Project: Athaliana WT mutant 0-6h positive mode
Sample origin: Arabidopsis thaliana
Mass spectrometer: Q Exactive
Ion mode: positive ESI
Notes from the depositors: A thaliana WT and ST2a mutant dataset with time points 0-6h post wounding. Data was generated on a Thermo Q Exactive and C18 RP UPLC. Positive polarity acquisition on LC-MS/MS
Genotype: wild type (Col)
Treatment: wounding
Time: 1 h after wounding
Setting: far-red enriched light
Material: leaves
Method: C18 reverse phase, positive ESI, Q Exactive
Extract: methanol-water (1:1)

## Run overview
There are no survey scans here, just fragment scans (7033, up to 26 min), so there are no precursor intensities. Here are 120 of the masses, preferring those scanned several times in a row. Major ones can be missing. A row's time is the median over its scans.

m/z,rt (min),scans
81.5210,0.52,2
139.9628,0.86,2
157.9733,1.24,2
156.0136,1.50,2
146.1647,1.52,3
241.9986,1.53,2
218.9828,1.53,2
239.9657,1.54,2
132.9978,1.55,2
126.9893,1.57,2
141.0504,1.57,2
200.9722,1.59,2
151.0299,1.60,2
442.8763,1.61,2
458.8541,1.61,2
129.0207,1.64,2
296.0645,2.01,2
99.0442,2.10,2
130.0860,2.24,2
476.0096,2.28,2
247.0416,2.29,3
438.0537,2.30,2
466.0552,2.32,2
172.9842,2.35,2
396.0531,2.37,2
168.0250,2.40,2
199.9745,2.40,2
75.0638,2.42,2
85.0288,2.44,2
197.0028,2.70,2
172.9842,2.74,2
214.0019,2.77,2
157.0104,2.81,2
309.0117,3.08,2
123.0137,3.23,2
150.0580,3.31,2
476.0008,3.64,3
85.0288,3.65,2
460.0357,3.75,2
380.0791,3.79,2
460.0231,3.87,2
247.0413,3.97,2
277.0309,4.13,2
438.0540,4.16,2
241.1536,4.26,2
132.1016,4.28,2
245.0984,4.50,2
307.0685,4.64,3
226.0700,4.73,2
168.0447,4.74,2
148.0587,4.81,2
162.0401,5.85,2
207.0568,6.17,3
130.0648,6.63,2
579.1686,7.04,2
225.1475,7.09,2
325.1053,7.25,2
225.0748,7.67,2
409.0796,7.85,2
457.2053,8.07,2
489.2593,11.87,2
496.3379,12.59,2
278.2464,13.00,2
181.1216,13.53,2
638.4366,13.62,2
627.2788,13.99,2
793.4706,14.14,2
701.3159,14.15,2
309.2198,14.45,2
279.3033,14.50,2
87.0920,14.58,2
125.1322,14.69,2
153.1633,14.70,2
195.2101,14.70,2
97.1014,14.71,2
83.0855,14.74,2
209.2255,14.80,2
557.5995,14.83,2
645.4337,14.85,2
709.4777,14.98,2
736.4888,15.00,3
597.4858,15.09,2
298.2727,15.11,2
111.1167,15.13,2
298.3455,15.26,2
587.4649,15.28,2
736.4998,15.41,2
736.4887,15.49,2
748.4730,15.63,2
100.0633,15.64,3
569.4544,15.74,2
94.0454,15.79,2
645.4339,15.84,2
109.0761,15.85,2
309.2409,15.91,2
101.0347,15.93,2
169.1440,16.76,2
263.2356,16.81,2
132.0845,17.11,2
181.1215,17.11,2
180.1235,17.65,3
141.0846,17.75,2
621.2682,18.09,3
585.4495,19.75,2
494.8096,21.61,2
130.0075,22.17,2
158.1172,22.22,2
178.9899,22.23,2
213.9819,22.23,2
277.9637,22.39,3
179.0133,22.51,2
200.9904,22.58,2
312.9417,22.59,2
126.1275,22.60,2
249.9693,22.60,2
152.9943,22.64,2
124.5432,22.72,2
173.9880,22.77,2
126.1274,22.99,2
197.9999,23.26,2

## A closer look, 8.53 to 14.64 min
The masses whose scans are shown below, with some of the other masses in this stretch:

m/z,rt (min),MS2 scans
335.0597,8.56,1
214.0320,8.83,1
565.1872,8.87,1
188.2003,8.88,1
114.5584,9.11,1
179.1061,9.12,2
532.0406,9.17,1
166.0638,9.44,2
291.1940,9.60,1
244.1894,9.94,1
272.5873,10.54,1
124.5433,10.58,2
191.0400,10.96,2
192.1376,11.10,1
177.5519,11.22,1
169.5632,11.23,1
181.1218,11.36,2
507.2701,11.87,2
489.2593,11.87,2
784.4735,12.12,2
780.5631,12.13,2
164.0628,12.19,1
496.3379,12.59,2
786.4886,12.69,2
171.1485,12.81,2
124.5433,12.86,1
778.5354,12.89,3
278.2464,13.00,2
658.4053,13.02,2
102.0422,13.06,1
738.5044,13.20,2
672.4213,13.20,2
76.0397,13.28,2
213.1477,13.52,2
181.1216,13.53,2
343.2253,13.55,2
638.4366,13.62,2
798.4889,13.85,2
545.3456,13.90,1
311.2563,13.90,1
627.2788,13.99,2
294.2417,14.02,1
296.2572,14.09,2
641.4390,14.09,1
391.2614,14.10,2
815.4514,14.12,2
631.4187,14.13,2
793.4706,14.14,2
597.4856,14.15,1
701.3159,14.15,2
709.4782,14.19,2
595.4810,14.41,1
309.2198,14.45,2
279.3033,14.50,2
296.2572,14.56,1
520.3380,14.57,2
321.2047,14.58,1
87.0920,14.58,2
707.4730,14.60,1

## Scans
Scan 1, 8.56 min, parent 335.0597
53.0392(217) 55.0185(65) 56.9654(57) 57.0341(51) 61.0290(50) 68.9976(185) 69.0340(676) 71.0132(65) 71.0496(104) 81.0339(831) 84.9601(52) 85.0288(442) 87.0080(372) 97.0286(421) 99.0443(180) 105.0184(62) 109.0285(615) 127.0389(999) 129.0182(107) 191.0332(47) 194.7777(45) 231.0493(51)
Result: Tentative composition C12H15O11+.
Peaks: 53.0392 C4H5+; 55.0185 C3H3O+; 57.0341 C3H5O+; 61.0290 C2H5O2+; 68.9976 C3HO2+; 69.0340 C4H5O+; 71.0132 C3H3O2+; 71.0496 C4H7O+; 81.0339 C5H5O+; 85.0288 C4H5O2+; 87.0080 C3H3O3+; 97.0286 C5H5O2+; 99.0443 C5H7O2+; 105.0184 C3H5O4+; 109.0285 C6H5O2+; 127.0389 C6H7O3+; 129.0182 C5H5O4+; 191.0332 C10H7O4+

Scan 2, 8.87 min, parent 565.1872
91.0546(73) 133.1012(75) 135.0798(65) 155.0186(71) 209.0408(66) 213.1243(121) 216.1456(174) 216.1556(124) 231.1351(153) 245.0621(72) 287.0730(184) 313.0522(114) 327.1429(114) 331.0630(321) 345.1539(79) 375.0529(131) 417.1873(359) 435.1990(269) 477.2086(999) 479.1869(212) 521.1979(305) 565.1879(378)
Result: Likely formula C25H34O13 ([M+Na]+, ion C25H34NaO13+).
Peaks: 91.0546 C7H7+; 133.1012 C10H13+; 135.0798 C9H11O+; 231.1351 C13H20NaO2+; 287.0730 C10H16NaO8+; 327.1429 C14H24NaO7+; 331.0630 C11H16NaO10+; 375.0529 C12H16NaO12+; 417.1873 C21H30NaO7+; 435.1990 C21H32NaO8+; 477.2086 C23H34NaO9+; 565.1879 C25H34NaO13+ (precursor)
Possible structures for C25H34O13 [M+Na]+ (probability): CC1=CC(=O)CC(C)(C)C1C=CC(C)OC1OC(COC(=O)CC(=O)O)C(O)C(OC(=O)CC(=O)O)C1O (in silico) 0.13; other 0.87

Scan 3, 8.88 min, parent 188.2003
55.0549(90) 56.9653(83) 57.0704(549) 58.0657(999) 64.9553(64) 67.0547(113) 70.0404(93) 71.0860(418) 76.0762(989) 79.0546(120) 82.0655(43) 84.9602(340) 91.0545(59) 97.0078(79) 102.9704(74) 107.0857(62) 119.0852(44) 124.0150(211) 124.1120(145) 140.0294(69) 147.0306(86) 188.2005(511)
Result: Likely formula C11H25NO ([M+H]+, ion C11H26NO+).
Peaks: 55.0549 C4H7+; 57.0704 C4H9+; 58.0657 C3H8N+; 67.0547 C5H7+; 71.0860 C5H11+; 76.0762 C3H10NO+; 188.2005 C11H26NO+ (precursor)

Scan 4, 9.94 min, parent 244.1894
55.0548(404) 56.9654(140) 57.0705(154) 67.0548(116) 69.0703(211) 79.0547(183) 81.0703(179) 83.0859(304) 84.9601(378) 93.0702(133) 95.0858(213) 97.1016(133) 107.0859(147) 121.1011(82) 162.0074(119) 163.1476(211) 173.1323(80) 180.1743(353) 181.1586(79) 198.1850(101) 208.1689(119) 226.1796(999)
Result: Likely formula C13H25NO3 ([M+H]+, ion C13H26NO3+). Likely class: Fatty Acyls.
Peaks: 55.0548 C4H7+; 57.0705 C4H9+; 67.0548 C5H7+; 69.0703 C5H9+; 79.0547 C6H7+; 81.0703 C6H9+; 83.0859 C6H11+; 93.0702 C7H9+; 95.0858 C7H11+; 97.1016 C7H13+; 107.0859 C8H11+; 121.1011 C9H13+; 163.1476 C12H19+; 173.1323 C13H17+; 180.1743 C12H22N+; 181.1586 C12H21O+; 198.1850 C12H24NO+; 226.1796 C13H24NO2+
Possible structures for C13H25NO3 [M+H]+ (probability): 13-amino-13-oxotridecanoic acid, NC(=O)CCCCCCCCCCCC(=O)O (in silico) 0.21; other 0.79

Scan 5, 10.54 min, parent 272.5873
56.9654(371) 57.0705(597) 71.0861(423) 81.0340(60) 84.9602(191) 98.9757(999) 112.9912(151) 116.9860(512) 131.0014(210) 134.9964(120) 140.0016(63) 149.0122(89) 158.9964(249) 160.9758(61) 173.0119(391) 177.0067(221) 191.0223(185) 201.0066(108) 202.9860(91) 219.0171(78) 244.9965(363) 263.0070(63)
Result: Low-mass fragments fit 71.0861 C5H11+, 57.0705 C4H9+.

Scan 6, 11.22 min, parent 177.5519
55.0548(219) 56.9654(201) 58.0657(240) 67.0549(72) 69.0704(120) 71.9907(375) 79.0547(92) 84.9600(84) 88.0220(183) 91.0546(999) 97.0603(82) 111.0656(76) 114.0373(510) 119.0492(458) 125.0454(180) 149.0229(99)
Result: Unassigned.

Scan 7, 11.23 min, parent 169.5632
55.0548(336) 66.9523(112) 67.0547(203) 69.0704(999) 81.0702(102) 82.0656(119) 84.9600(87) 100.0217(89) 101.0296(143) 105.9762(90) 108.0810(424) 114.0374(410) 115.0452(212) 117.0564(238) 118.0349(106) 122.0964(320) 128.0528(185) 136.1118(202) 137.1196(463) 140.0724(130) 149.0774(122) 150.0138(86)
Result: Not annotated.

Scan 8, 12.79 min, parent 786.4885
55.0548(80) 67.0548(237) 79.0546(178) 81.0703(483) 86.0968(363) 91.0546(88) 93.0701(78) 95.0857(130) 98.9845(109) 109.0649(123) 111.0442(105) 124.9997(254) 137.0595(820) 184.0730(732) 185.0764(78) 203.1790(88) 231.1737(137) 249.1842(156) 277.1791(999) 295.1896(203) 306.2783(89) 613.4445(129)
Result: Low-mass fragments fit 111.0442 C6H7O2+, 109.0649 C7H9O+, 95.0857 C7H11+, 93.0701 C7H9+, 91.0546 C7H7+, 86.0968 C5H12N+, 81.0703 C6H9+, 79.0546 C6H7+, 67.0548 C5H7+, 55.0548 C4H7+.

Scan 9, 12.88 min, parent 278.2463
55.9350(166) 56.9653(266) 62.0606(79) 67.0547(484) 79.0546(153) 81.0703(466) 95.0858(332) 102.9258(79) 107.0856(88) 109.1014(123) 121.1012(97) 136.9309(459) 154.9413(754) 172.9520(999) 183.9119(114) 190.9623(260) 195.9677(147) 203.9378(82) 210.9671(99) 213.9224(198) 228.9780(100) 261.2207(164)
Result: Composition C18H32NO+; not identified further. A better scan would help confirm this. Much of the strong signal is not assigned to this ion.

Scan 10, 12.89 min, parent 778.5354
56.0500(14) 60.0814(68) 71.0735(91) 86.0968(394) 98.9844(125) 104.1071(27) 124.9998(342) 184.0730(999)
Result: Tentative composition C42H78NNaO8P+. This ion alone may not settle the call.
Peaks: 60.0814 C3H10N+; 86.0968 C5H12N+

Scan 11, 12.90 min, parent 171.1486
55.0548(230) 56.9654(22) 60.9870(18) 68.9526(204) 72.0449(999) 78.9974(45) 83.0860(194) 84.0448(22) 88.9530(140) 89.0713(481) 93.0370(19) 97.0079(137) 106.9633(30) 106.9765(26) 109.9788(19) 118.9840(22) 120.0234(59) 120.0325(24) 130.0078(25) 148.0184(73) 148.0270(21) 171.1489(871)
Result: [M+H]+ of C9H18N2O; best candidate, uncertain: 3-Cyclohexyl-1,1-dimethylurea, CN(C)C(=O)NC1CCCCC1.
Peaks: 55.0548 C4H7+; 72.0449 C3H6NO+; 83.0860 C6H11+; 89.0713 C3H9N2O+; 171.1489 C9H19N2O+ (precursor)
Possible structures for C9H18N2O [M+H]+ (probability): 3-Cyclohexyl-1,1-dimethylurea, CN(C)C(=O)NC1CCCCC1 0.51; other 0.49

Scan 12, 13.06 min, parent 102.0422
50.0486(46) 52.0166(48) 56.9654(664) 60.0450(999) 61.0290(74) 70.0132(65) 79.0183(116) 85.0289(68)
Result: Low-mass fragments fit 61.0290 C2H5O2+, 60.0450 C2H6NO+.

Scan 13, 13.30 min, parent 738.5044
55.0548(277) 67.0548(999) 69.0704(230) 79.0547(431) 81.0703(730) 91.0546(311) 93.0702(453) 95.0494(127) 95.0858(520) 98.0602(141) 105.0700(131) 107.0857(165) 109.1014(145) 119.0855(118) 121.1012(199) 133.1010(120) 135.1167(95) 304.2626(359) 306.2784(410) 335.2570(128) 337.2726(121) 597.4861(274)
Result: Lipid PE 36:5 (C41H72NO8P, [M+H]+); chains and positions are not fixed.
Peaks: 55.0548 C4H7+; 67.0548 C5H7+; 69.0704 C5H9+; 79.0547 C6H7+; 81.0703 C6H9+; 91.0546 C7H7+; 93.0702 C7H9+; 95.0494 C6H7O+; 95.0858 C7H11+; 98.0602 C5H8NO+; 105.0700 C8H9+; 107.0857 C8H11+; 109.1014 C8H13+; 119.0855 C9H11+; 121.1012 C9H13+; 133.1010 C10H13+; 135.1167 C10H15+; 306.2784 C20H36NO+

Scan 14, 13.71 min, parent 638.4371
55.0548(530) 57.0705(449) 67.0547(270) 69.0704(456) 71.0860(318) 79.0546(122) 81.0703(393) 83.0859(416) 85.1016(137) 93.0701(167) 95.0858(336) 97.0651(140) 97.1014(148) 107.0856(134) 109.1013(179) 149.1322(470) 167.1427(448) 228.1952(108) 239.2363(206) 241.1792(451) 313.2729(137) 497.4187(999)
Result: Composition C32H65NO9P+; not identified further. Likely class: Glycerophospholipids.
Peaks: 55.0548 C4H7+; 57.0705 C4H9+; 67.0547 C5H7+; 69.0704 C5H9+; 71.0860 C5H11+; 79.0546 C6H7+; 81.0703 C6H9+; 83.0859 C6H11+; 85.1016 C6H13+; 93.0701 C7H9+; 95.0858 C7H11+; 97.0651 C6H9O+; 97.1014 C7H13+; 107.0856 C8H11+; 109.1013 C8H13+; 149.1322 C11H17+; 167.1427 C11H19O+; 241.1792 C14H25O3+

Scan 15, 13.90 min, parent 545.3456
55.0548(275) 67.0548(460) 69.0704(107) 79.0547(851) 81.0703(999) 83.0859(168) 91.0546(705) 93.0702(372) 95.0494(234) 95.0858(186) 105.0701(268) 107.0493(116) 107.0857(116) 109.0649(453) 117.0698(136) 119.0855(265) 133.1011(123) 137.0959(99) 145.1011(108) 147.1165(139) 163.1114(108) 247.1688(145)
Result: Likely formula C32H48O7 ([M+H]+, ion C32H49O7+).
Peaks: 55.0548 C4H7+; 67.0548 C5H7+; 69.0704 C5H9+; 79.0547 C6H7+; 81.0703 C6H9+; 83.0859 C6H11+; 91.0546 C7H7+; 93.0702 C7H9+; 95.0494 C6H7O+; 95.0858 C7H11+; 105.0701 C8H9+; 107.0493 C7H7O+; 107.0857 C8H11+; 109.0649 C7H9O+; 117.0698 C9H9+; 119.0855 C9H11+; 133.1011 C10H13+; 137.0959 C9H13O+; 145.1011 C11H13+; 147.1165 C11H15+; 163.1114 C11H15O+; 247.1688 C16H23O2+

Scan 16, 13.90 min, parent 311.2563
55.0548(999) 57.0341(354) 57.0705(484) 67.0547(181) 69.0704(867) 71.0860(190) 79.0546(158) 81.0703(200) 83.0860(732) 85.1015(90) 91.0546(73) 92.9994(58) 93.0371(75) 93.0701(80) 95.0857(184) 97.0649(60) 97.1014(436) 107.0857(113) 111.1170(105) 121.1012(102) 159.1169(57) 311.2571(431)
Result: Composition C19H35O3+; not identified further. Likely class: Glycerolipids.
Peaks: 55.0548 C4H7+; 57.0341 C3H5O+; 57.0705 C4H9+; 67.0547 C5H7+; 69.0704 C5H9+; 71.0860 C5H11+; 79.0546 C6H7+; 81.0703 C6H9+; 83.0860 C6H11+; 85.1015 C6H13+; 91.0546 C7H7+; 93.0701 C7H9+; 95.0857 C7H11+; 97.0649 C6H9O+; 97.1014 C7H13+; 107.0857 C8H11+; 111.1170 C8H15+; 121.1012 C9H13+; 159.1169 C12H15+; 311.2571 C19H35O3+ (precursor)

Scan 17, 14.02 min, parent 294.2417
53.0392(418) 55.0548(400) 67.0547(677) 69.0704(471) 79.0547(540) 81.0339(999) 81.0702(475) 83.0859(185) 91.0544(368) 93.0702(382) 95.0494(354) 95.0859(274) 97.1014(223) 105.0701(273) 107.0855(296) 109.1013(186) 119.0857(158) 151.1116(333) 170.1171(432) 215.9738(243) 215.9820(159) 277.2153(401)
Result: Composition C18H32NO2+; not identified further.
Peaks: 53.0392 C4H5+; 55.0548 C4H7+; 67.0547 C5H7+; 69.0704 C5H9+; 79.0547 C6H7+; 81.0339 C5H5O+; 81.0702 C6H9+; 83.0859 C6H11+; 91.0544 C7H7+; 93.0702 C7H9+; 95.0494 C6H7O+; 95.0859 C7H11+; 97.1014 C7H13+; 105.0701 C8H9+; 107.0855 C8H11+; 109.1013 C8H13+; 119.0857 C9H11+; 151.1116 C10H15O+; 170.1171 C9H16NO2+

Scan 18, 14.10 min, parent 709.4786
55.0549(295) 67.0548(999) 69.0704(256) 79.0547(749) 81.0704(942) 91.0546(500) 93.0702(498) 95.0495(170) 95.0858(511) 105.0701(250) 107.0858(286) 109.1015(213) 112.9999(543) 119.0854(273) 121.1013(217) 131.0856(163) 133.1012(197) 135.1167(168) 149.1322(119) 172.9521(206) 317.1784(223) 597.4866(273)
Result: Likely formula C40H69O8P ([M+H]+, ion C40H70O8P+). Likely class: Glycerophospholipids.
Peaks: 55.0549 C4H7+; 67.0548 C5H7+; 69.0704 C5H9+; 79.0547 C6H7+; 81.0704 C6H9+; 91.0546 C7H7+; 93.0702 C7H9+; 95.0495 C6H7O+; 95.0858 C7H11+; 105.0701 C8H9+; 107.0858 C8H11+; 109.1015 C8H13+; 112.9999 CH6O4P+; 119.0854 C9H11+; 121.1013 C9H13+; 131.0856 C10H11+; 133.1012 C10H13+; 135.1167 C10H15+; 149.1322 C11H17+; 597.4866 C39H65O4+
Possible structures for C40H69O8P [M+H]+ (probability): CCC=CCC=CCC=CCCCCCCCC(=O)OC(COC(=O)CCCCCCCC=CCC=CCCCCC)COP(=O)(O)OC 0.29; CCC=CCC=CCC=CCC=CCCCCCCCCC(=O)OC(COC(=O)CCCCCCCC=CCCCC)COP(=O)(O)OC 0.03; other 0.68

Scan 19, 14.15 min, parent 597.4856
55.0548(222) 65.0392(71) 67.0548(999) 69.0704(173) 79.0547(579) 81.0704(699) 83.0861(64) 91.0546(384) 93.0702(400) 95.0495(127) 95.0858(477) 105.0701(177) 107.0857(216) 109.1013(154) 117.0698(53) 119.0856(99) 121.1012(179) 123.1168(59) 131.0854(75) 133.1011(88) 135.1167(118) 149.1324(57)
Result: Tentative composition C39H65O4+.
Peaks: 55.0548 C4H7+; 65.0392 C5H5+; 67.0548 C5H7+; 69.0704 C5H9+; 79.0547 C6H7+; 81.0704 C6H9+; 83.0861 C6H11+; 91.0546 C7H7+; 93.0702 C7H9+; 95.0495 C6H7O+; 95.0858 C7H11+; 105.0701 C8H9+; 107.0857 C8H11+; 109.1013 C8H13+; 117.0698 C9H9+; 119.0856 C9H11+; 121.1012 C9H13+; 123.1168 C9H15+; 131.0854 C10H11+; 133.1011 C10H13+; 135.1167 C10H15+; 149.1324 C11H17+

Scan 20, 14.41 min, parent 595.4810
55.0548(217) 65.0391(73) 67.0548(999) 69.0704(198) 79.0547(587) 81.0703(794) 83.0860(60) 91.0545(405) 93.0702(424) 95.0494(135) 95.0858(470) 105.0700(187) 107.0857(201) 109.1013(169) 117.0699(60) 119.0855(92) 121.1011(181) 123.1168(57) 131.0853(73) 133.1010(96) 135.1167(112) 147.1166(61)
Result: Low-mass fragments fit 147.1166 C11H15+, 135.1167 C10H15+, 133.1010 C10H13+, 131.0853 C10H11+, 123.1168 C9H15+, 121.1011 C9H13+, 119.0855 C9H11+, 117.0699 C9H9+, 109.1013 C8H13+, 107.0857 C8H11+, 105.0700 C8H9+, 95.0858 C7H11+, 95.0494 C6H7O+, 93.0702 C7H9+, 91.0545 C7H7+, 83.0860 C6H11+, 81.0703 C6H9+, 79.0547 C6H7+, 69.0704 C5H9+, 67.0548 C5H7+, 65.0391 C5H5+, 55.0548 C4H7+. Commonly read as 91.0545 (benzyl or tropylium), though other structures fit. Tentative formulas, best first: C38H63N2O3+, score 0.44.

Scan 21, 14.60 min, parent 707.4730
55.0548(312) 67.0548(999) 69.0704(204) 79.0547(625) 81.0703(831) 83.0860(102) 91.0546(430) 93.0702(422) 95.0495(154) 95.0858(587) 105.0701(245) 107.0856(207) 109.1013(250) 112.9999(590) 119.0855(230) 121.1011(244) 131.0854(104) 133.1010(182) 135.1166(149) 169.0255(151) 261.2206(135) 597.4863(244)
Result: Low-mass fragments fit 135.1166 C10H15+, 133.1010 C10H13+, 131.0854 C10H11+, 121.1011 C9H13+, 119.0855 C9H11+, 109.1013 C8H13+, 107.0856 C8H11+, 105.0701 C8H9+, 95.0858 C7H11+, 95.0495 C6H7O+, 93.0702 C7H9+, 91.0546 C7H7+, 83.0860 C6H11+, 81.0703 C6H9+, 79.0547 C6H7+, 69.0704 C5H9+, 67.0548 C5H7+, 55.0548 C4H7+. Commonly read as 91.0546 (benzyl or tropylium), though other structures fit.

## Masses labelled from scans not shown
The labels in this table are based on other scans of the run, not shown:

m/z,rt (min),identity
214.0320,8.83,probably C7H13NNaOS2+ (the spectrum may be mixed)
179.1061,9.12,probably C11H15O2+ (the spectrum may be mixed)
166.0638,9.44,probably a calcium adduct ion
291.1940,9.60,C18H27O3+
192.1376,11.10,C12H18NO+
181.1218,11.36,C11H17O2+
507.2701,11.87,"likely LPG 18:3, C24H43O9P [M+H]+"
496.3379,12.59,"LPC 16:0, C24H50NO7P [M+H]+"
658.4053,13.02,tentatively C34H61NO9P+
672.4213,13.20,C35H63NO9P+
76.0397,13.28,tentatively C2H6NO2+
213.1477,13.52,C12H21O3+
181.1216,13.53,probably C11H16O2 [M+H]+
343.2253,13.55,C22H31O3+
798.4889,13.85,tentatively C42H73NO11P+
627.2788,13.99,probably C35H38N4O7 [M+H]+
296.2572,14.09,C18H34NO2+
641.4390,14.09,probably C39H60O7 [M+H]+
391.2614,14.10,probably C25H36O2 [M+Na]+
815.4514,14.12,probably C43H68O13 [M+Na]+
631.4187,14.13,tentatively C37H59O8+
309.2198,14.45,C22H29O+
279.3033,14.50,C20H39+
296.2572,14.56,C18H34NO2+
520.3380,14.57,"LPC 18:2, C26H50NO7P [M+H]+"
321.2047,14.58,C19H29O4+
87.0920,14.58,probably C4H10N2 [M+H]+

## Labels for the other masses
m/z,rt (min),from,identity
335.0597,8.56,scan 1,tentatively C12H15O11+
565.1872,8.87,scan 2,probably C25H34O13 [M+Na]+
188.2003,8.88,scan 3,probably C11H25NO [M+H]+
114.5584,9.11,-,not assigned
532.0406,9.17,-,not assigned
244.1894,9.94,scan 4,probably C13H25NO3 [M+H]+
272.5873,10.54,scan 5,not assigned
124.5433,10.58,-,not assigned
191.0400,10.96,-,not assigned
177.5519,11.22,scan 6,not assigned
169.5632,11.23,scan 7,not assigned
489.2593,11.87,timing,probably [M+H-H2O]+ of the molecule that gives 507.2701 (likely LPG 18:3)
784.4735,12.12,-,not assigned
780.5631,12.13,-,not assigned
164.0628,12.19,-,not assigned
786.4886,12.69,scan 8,not assigned
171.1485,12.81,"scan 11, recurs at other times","tentatively 3-Cyclohexyl-1,1-dimethylurea, C9H18N2O [M+H]+ (perhaps background, or a peak's tail)"
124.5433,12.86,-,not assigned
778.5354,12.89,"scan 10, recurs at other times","tentatively C42H78NNaO8P+ (perhaps background, or a peak's tail)"
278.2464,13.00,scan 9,probably C18H32NO+ (the spectrum may be mixed)
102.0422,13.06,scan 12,not assigned
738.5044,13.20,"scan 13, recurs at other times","PE 36:5, C41H72NO8P [M+H]+ (perhaps background, or a peak's tail)"
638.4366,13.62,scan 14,C32H65NO9P+
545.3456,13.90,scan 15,probably C32H48O7 [M+H]+
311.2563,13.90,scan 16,C19H35O3+
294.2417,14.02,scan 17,C18H32NO2+
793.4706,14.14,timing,probably [M+H]+ of the molecule that gives 815.4514 (C43H68O13)
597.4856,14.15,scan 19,tentatively C39H65O4+
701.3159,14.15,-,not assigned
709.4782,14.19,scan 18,probably C40H69O8P [M+H]+
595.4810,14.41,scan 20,not assigned
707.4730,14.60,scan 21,not assigned

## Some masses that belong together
- At 11.87 min, 2 masses probably come from one molecule, likely LPG 18:3 (C24H43O9P): 507.2701 [M+H]+ and 489.2593 [M+H-H2O]+.
- At 14.12 min, 2 masses probably come from one molecule, C43H68O13: 815.4514 [M+Na]+ and 793.4706 [M+H]+.